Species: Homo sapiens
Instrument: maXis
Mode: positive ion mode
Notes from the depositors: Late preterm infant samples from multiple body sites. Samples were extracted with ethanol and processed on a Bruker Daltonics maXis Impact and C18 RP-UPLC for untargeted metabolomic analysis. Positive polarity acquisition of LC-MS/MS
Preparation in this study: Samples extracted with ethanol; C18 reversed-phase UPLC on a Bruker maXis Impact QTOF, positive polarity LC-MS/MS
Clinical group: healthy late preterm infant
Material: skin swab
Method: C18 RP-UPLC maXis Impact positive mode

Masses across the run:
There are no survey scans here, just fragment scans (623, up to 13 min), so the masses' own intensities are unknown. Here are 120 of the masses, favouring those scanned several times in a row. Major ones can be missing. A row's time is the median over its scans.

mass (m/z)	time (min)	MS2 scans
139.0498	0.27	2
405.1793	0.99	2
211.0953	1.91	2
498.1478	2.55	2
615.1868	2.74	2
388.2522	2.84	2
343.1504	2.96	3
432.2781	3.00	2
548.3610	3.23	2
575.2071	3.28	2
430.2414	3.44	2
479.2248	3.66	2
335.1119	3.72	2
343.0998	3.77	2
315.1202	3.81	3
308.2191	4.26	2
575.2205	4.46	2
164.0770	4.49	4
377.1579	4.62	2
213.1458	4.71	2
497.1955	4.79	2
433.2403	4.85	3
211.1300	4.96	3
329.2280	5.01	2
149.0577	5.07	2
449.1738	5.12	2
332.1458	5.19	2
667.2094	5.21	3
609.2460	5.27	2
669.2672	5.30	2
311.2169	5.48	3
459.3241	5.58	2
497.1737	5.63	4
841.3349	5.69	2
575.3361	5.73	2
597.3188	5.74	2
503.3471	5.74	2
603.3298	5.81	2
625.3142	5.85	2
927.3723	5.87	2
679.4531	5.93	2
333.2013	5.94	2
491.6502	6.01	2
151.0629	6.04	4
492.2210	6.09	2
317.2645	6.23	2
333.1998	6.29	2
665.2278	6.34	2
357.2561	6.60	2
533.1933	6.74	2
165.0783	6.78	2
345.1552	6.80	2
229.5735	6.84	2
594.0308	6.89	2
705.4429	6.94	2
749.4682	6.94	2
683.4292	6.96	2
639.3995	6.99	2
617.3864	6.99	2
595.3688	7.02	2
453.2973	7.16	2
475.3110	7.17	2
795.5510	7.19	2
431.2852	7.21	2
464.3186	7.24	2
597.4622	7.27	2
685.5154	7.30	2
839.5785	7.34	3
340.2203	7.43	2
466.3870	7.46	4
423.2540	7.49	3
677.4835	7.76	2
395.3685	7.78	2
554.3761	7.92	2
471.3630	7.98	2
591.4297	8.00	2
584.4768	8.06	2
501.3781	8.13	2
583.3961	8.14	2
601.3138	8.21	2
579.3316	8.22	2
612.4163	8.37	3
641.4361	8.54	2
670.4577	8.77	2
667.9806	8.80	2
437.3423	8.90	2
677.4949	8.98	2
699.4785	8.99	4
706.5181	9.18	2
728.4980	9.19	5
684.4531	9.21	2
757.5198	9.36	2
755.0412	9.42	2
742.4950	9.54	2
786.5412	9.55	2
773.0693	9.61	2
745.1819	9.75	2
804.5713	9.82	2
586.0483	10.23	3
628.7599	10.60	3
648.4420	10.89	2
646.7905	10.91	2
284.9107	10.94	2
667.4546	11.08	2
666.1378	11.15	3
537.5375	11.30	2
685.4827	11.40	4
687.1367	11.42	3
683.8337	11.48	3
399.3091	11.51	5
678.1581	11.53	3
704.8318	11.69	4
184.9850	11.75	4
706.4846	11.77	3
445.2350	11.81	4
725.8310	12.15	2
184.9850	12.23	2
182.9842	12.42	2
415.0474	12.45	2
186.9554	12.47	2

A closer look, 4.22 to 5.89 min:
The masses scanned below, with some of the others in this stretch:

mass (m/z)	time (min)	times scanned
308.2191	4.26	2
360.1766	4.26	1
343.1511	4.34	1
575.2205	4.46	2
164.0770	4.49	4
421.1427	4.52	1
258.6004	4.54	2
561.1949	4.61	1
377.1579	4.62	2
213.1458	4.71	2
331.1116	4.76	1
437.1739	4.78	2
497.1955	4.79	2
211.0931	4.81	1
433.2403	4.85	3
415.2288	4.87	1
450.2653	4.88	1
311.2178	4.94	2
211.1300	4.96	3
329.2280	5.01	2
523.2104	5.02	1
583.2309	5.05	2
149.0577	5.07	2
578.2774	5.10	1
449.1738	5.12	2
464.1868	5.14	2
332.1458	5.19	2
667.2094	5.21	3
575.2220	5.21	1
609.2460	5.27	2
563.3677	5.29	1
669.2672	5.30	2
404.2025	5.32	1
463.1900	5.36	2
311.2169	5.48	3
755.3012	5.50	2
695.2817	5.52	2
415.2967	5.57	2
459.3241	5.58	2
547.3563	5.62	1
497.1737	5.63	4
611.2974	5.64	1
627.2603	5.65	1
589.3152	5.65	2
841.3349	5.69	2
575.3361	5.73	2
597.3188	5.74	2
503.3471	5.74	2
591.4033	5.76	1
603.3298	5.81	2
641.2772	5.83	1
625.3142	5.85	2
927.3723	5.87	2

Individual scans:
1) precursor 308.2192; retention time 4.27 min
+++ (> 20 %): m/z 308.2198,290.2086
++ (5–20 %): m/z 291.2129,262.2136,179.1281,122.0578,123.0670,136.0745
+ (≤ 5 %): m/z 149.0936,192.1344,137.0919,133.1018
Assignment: Ion C18H30NO3+, likely [M+H]+ of C18H29NO3; structure open. This scan alone may not settle the call.
Peaks: 136.0745 C8H10NO+ (C10H20O2 lost); 290.2086 C18H28NO2+ (H2O lost); 308.2198 C18H30NO3+ (precursor)

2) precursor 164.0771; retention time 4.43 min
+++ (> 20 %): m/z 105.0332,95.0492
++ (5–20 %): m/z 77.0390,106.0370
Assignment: Composition C10H11O2+; not identified further. The selected precursor is its M+1 isotope peak.

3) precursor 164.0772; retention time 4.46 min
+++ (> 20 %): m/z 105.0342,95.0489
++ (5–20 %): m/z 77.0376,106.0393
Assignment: Composition C10H11O2+; not identified further. The selected precursor is its M+1 isotope peak.

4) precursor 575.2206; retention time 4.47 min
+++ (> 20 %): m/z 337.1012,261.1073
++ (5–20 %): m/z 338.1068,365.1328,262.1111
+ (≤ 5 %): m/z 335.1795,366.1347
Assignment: Best ion formula, uncertain: C31H36NaO9+. Some main peaks are unassigned, so the spectrum may be mixed.

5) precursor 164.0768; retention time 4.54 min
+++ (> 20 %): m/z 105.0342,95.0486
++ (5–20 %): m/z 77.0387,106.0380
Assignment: Composition C10H11O2+; not identified further. The selected precursor is its M+1 isotope peak.

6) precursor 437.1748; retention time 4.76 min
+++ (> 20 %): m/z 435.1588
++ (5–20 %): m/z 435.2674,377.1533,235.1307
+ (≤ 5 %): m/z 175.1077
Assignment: Best ion formula, uncertain: C20H30NaO9+.

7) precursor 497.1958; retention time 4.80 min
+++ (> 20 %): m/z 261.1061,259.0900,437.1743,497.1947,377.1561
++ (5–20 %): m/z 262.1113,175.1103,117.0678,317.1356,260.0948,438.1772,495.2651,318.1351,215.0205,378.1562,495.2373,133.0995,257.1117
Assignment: Best ion formula, uncertain: C22H34NaO11+. This scan alone may not settle the call. Some main peaks are unassigned, so the spectrum may be mixed.

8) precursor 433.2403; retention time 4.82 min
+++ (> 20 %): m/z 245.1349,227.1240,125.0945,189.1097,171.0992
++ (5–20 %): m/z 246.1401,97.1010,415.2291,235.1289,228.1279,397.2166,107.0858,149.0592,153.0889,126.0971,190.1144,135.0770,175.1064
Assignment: Best ion formula, uncertain: C21H37O9+. This scan alone may not settle the call. Some main peaks are unassigned, so the spectrum may be mixed.

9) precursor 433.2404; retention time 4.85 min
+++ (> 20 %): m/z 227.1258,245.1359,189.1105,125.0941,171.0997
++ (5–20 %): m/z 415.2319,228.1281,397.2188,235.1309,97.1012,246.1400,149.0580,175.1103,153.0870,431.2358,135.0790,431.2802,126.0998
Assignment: Best ion formula, uncertain: C21H37O9+.
Peaks: 97.1012 C7H13+; 135.0790 C9H11O+; 175.1103 C12H15O+; 189.1105 C9H17O4+; 227.1258 C12H19O4+; 235.1309 C14H19O3+; 245.1359 C12H21O5+ (C9H16O4 lost); 397.2188 C21H33O7+ (2 H2O lost); 415.2319 C21H35O8+ (H2O lost)

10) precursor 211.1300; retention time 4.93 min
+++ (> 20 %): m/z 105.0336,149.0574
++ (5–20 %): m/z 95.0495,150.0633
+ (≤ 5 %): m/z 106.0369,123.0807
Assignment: Ion C12H19O3+, likely [M+H]+ of C12H18O3; structure open.
Peaks: 95.0495 C6H7O+ (C6H12O2 lost); 105.0336 C7H5O+; 123.0807 C8H11O+ (C4H8O2 lost)

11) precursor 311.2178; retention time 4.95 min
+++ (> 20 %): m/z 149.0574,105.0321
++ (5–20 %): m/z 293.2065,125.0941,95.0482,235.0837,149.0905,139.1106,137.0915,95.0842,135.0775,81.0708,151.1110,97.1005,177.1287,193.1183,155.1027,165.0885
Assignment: Mass differences fit H2O to 293.2065. Low-mass fragments fit 149.0905 C5H13N2O3+, 97.1005 C7H13+, 81.0708 C6H9+. Formula: undetermined. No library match.

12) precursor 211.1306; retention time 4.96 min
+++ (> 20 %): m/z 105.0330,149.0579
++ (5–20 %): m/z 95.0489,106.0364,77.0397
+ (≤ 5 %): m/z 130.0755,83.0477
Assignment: Ion C12H19O3+, likely [M+H]+ of C12H18O3; structure open. This scan alone may not settle the call.
Peaks: 77.0397 C6H5+ (C6H14O3 lost); 83.0477 C5H7O+ (C7H12O2 lost); 95.0489 C6H7O+ (C6H12O2 lost); 105.0330 C7H5O+

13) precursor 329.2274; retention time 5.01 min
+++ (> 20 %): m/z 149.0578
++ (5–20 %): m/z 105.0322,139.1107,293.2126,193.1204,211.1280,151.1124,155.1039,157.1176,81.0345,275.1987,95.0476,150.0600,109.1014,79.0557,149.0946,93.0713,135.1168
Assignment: Low-mass fragments fit 93.0713 C7H9+, 79.0557 C6H7+. Formula: undetermined. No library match.

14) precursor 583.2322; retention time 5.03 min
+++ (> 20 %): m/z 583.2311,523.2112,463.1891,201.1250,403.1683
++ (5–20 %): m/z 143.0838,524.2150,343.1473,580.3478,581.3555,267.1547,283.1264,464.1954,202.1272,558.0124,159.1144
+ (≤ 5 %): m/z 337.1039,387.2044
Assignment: Best ion formula, uncertain: C26H40NaO13+. This scan alone may not settle the call.

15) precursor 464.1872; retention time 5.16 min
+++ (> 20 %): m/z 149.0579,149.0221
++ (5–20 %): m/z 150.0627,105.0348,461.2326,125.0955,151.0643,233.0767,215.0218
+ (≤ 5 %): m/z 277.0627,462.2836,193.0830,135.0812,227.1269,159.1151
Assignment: Best ion formula, uncertain: C23H30NO9+. This scan alone may not settle the call. Some main peaks are unassigned, so the spectrum may be mixed.

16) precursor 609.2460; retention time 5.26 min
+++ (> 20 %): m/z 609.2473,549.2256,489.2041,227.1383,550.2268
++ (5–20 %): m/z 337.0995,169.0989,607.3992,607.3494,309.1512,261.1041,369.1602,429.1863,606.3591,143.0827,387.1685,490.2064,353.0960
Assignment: Ion C28H42NaO13+, likely [M+Na]+ of C28H42O13; structure open. This scan alone may not settle the call.
Peaks: 309.1512 C20H21O3+; 337.0995 C9H21O13+; 387.1685 C18H27O9+; 429.1863 C22H30NaO7+ (C6H12O6 lost); 549.2256 C26H38NaO11+ (C2H4O2 lost); 609.2473 C28H42NaO13+ (precursor)

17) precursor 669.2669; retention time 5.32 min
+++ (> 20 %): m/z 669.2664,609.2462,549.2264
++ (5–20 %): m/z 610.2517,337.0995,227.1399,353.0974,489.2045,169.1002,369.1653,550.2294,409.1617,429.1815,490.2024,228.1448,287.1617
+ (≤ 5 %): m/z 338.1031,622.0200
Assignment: Best ion formula, uncertain: C30H46NaO15+. This scan alone may not settle the call.
Peaks: 227.1399 C14H20NaO+; 369.1653 C20H26NaO5+; 549.2264 C26H38NaO11+ (C4H8O4 lost); 609.2462 C28H42NaO13+ (C2H4O2 lost); 669.2664 C30H46NaO15+ (precursor)

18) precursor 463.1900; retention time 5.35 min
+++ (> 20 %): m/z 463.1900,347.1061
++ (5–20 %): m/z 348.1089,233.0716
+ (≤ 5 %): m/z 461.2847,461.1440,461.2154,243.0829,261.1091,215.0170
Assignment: Best ion formula, uncertain: C22H32NaO9+. This scan alone may not settle the call.

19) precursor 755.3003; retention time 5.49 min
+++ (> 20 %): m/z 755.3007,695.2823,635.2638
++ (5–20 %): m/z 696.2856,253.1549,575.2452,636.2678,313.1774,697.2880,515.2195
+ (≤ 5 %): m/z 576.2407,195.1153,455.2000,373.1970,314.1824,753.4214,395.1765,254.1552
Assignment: Mass differences fit C2H4O2 to 695.2823. Formula: undetermined. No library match. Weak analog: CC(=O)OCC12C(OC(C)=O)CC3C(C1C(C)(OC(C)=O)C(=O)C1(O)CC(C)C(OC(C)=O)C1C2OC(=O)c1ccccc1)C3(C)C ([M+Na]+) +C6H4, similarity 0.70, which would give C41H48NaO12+.

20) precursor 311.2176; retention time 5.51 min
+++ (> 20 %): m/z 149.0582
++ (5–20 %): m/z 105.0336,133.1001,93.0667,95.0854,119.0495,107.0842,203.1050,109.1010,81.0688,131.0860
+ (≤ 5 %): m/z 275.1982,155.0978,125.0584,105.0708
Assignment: Ion C18H31O4+, likely [M+H]+ of C18H30O4; structure open.
Peaks: 81.0688 C6H9+; 95.0854 C7H11+; 105.0336 C7H5O+; 105.0708 C8H9+; 107.0842 C8H11+; 109.1010 C8H13+; 119.0495 C8H7O+; 125.0584 C7H9O2+ (C11H22O2 lost); 131.0860 C10H11+; 133.1001 C10H13+ (C8H18O4 lost); 149.0582 C9H9O2+; 275.1982 C18H27O2+ (2 H2O lost)

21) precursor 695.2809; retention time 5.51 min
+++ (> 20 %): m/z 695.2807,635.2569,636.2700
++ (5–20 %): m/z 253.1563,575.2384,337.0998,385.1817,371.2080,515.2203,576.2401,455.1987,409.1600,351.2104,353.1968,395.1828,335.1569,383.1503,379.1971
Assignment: Mass differences fit C2H4O2 to 635.2569, C6H12O6 to 515.2203. Formula: undetermined. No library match.

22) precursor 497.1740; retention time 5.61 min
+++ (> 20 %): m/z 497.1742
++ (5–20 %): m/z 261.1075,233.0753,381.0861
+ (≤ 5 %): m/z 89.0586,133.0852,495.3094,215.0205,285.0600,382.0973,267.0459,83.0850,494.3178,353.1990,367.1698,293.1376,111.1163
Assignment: Ion C25H30NaO9+, likely [M+Na]+ of C25H30O9; structure open. This scan alone may not settle the call.
Peaks: 83.0850 C6H11+; 89.0586 C4H9O2+; 111.1163 C8H15+; 133.0852 C6H13O3+; 215.0205 C8H7O7+; 261.1075 C13H18NaO4+; 497.1742 C25H30NaO9+ (precursor)

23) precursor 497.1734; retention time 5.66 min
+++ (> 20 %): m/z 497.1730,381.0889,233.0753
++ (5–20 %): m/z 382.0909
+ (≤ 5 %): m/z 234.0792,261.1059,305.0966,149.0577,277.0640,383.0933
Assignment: Best ion formula, uncertain: C25H30NaO9+. This scan alone may not settle the call.

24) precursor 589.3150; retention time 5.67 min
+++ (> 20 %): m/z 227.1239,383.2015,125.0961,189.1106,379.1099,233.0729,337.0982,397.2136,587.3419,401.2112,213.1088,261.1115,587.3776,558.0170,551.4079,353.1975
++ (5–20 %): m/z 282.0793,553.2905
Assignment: Mass differences fit 2 H2O to 553.2905. Formula: undetermined. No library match.

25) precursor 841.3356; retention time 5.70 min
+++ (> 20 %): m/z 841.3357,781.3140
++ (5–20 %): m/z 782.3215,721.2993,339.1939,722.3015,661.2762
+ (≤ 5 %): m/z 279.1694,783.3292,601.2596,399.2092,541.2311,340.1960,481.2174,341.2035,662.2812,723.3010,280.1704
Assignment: Mass differences fit C2H4O2 to 781.3140, C6H12O6 to 661.2762. Formula: undetermined. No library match.

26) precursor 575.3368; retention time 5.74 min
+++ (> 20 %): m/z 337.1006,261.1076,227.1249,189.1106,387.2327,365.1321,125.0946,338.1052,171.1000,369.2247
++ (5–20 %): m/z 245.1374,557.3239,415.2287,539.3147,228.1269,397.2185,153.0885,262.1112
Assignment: Best ion formula, uncertain: C29H51O11+. Some main peaks are unassigned, so the spectrum may be mixed.

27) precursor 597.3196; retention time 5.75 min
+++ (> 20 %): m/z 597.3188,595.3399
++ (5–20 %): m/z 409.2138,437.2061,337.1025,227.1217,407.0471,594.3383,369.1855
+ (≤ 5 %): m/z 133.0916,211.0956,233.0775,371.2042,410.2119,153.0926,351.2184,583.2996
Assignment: Composition C29H50NaO11+; not identified further. This scan alone may not settle the call.

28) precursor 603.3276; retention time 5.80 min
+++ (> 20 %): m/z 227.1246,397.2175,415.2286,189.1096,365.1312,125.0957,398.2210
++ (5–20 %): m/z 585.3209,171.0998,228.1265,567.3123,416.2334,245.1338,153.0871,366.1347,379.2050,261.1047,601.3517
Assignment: Best ion formula, uncertain: C30H49O12+. The selected precursor is its M+2 isotope peak.

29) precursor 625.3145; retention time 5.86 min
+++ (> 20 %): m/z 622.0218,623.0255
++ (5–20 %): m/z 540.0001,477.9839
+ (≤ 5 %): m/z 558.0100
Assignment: Best ion formula, uncertain: C30H50NaO12+. This scan alone may not settle the call. Some main peaks are unassigned, so the spectrum may be mixed.

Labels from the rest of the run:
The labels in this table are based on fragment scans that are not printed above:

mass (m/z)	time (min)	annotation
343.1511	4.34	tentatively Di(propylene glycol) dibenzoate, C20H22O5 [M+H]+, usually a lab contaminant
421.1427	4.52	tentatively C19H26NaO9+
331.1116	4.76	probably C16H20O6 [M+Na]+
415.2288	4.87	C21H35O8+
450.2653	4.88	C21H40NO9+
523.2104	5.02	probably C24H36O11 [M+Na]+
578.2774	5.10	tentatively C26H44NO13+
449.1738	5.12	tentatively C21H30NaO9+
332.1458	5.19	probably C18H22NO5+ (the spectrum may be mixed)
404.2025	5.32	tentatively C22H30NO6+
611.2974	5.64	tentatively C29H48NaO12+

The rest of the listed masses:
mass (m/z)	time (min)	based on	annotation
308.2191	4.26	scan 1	probably C18H29NO3 [M+H]+
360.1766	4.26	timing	probably [M+NH4]+ of the molecule that gives 343.1511 (tentatively Di(propylene glycol) dibenzoate), usually a lab contaminant
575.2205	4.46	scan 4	tentatively C31H36NaO9+ (the spectrum may be mixed)
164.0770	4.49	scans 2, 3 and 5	perhaps an isotope peak of C10H11O2+
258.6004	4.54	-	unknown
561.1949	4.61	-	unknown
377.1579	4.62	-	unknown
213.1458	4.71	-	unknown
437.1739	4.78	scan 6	tentatively C20H30NaO9+
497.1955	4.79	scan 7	tentatively C22H34NaO11+ (the spectrum may be mixed)
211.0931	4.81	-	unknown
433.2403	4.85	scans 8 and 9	tentatively C21H37O9+ (the spectrum may be mixed)
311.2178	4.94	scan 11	unknown
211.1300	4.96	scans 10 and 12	probably C12H18O3 [M+H]+
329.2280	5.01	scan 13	unknown
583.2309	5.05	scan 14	tentatively C26H40NaO13+
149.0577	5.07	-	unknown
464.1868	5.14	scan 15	tentatively C23H30NO9+ (the spectrum may be mixed)
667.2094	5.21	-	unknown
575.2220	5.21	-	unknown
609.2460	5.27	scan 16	probably C28H42O13 [M+Na]+
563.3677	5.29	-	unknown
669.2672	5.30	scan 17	tentatively C30H46NaO15+
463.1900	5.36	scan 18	tentatively C22H32NaO9+
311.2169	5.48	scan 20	probably C18H30O4 [M+H]+
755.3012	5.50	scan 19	unknown
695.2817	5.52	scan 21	unknown
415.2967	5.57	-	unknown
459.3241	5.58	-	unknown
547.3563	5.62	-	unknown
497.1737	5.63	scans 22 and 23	probably C25H30O9 [M+Na]+
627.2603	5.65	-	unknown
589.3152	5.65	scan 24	unknown
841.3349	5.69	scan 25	unknown
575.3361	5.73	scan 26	tentatively C29H51O11+ (the spectrum may be mixed)
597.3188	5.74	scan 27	probably C29H50NaO11+
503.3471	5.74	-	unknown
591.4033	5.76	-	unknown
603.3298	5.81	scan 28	perhaps an isotope peak of C30H49O12+
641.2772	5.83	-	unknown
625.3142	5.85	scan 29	tentatively C30H50NaO12+ (the spectrum may be mixed)
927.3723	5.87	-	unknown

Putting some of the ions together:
- At 4.34 min, 2 masses probably come from one molecule, tentatively Di(propylene glycol) dibenzoate (C20H22O5), usually a lab contaminant: 343.1511 [M+H]+ and 360.1766 [M+NH4]+.